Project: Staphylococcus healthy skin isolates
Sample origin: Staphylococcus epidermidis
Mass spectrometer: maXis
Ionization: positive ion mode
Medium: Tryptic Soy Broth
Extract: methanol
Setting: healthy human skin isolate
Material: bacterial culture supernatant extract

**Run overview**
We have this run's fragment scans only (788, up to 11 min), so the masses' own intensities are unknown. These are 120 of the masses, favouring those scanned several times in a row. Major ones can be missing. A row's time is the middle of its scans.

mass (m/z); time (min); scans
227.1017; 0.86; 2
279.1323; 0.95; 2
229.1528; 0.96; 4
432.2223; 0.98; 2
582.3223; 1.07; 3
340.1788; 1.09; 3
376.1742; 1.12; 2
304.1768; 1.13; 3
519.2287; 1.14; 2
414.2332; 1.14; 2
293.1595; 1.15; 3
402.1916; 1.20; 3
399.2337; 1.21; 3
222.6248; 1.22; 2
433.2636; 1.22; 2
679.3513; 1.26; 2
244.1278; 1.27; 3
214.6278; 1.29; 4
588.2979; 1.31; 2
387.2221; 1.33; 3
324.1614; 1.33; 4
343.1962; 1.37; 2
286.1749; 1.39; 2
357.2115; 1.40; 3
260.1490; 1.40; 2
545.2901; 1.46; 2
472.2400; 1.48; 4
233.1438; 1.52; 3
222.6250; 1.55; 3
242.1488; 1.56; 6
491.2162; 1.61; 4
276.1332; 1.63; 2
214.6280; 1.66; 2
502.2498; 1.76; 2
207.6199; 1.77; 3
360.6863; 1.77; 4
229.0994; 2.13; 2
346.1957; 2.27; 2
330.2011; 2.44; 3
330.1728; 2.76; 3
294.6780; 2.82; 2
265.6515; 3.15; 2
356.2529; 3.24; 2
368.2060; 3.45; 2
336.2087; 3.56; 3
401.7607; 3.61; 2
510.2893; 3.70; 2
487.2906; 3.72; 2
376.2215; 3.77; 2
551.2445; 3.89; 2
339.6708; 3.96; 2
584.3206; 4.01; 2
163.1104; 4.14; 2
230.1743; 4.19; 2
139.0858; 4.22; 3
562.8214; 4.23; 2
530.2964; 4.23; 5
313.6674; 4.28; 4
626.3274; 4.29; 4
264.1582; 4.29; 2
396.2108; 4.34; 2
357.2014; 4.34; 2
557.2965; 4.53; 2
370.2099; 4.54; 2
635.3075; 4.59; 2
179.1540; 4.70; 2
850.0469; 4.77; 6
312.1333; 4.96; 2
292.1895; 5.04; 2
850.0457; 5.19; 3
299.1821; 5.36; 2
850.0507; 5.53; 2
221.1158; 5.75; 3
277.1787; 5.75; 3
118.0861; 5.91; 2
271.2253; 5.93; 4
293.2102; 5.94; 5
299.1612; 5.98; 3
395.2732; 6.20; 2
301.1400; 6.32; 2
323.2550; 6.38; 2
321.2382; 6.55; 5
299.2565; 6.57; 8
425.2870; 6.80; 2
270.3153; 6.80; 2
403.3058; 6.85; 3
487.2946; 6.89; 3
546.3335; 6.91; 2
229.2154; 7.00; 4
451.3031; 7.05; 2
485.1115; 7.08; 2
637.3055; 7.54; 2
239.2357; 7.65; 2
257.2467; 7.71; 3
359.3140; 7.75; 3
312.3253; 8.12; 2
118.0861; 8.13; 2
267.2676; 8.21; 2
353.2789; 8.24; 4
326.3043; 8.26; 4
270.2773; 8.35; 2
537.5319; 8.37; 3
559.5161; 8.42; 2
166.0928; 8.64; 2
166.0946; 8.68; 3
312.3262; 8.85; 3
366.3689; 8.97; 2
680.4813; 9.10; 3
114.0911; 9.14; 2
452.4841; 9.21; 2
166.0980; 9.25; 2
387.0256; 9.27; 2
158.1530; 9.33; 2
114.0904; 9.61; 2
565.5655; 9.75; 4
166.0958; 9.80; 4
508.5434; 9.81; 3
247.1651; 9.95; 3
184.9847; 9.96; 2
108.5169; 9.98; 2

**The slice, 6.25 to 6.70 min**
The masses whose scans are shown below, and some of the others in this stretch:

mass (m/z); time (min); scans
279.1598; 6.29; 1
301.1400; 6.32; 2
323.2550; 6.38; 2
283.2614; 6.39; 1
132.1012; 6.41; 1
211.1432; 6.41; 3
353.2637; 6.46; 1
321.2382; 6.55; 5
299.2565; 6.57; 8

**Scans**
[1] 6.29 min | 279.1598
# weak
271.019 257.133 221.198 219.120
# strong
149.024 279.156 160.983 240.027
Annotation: Ion formula probably C16H23O4+. Class: Benzene and substituted derivatives.
Fragment ions: 279.156 = C16H23O4+ (precursor); 149.024 = C8H5O3+ (C8H18O lost)
Ranked candidates for C16H22O4 [M+H]+: 0.18 Octyl hydrogen phthalate, CCCCCCCCOC(=O)c1ccccc1C(=O)O; 0.82 not listed

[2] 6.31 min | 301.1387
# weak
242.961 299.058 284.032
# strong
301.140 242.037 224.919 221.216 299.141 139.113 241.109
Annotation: Ion formula probably C16H22NaO4+. This scan alone may not settle the call.

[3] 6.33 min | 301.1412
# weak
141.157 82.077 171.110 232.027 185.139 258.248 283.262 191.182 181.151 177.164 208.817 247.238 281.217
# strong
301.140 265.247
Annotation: Ion formula probably C16H22NaO4+. This scan alone may not settle the call.

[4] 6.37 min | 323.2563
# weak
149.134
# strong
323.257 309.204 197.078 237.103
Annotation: Ion formula probably C20H35O3+. This scan alone may not settle the call.

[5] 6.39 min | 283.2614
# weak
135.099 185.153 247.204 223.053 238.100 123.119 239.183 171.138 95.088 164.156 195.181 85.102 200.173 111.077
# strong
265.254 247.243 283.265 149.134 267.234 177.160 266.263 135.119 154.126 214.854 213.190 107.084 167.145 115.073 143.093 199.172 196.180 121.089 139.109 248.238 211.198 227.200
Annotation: Ion formula C18H35O2+; adduct and structure open.

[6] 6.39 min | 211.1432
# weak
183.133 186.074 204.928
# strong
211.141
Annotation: Ion formula probably C11H19N2O2+.

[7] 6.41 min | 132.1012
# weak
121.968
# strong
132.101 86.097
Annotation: Ion C6H14NO2+, likely [M+H]+ of C6H13NO2; structure open. Class: Carboxylic acids and derivatives. This scan alone may not settle the call.
Fragment ions: 132.101 = C6H14NO2+ (precursor); 86.097 = C5H12N+ (CH2O2 lost)
Ranked candidates for C6H13NO2 [M+H]+: 0.27 Isoleucine, CCC(C)C(N)C(=O)O; 0.04 Leucine, CC(C)CC(N)C(=O)O; 0.69 not listed

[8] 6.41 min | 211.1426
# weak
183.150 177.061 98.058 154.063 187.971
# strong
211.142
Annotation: Ion formula probably C11H19N2O2+.

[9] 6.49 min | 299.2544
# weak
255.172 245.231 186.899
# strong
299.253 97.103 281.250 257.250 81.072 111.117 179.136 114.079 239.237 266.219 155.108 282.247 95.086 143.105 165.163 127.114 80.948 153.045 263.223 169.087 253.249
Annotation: Losses from the precursor: CH2O2 to 253.249. By mass alone: 111.117 C8H15+, 97.103 C7H13+, 95.086 C7H11+. Candidate ion formulas, none certain: C18H35O3+ 0.39. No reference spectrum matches.

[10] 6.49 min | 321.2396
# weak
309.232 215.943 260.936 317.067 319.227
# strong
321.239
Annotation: Ion formula probably C18H34NaO3+. This ion alone may not settle the call.

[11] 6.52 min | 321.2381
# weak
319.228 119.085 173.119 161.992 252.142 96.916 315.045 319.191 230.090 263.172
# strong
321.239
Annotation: Ion formula C18H34NaO3+; adduct and structure open. This ion alone may not settle the call.

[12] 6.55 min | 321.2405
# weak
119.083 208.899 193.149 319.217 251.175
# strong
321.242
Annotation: Ion formula C18H34NaO3+; adduct and structure open. This ion alone may not settle the call.

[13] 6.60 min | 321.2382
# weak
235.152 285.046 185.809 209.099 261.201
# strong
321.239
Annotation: Ion formula probably C18H34NaO3+. This ion alone may not settle the call.

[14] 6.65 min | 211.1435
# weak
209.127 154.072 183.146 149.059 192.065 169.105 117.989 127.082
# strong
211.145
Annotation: Ion formula probably C11H19N2O2+.

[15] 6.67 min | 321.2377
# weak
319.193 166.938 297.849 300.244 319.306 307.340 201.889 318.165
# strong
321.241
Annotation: Ion formula probably C18H34NaO3+. This ion alone may not settle the call.

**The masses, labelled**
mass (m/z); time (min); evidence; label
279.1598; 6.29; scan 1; tentatively C16H23O4+
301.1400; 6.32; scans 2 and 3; tentatively C16H22NaO4+
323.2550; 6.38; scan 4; tentatively C20H35O3+
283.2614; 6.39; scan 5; probably C18H35O2+
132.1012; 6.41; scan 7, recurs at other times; probably C6H13NO2 [M+H]+ (perhaps background, or a peak's tail)
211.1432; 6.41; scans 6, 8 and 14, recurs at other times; tentatively C11H19N2O2+ (perhaps background, or a peak's tail)
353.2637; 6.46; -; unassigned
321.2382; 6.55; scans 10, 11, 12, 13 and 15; tentatively C18H34NaO3+
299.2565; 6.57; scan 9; unassigned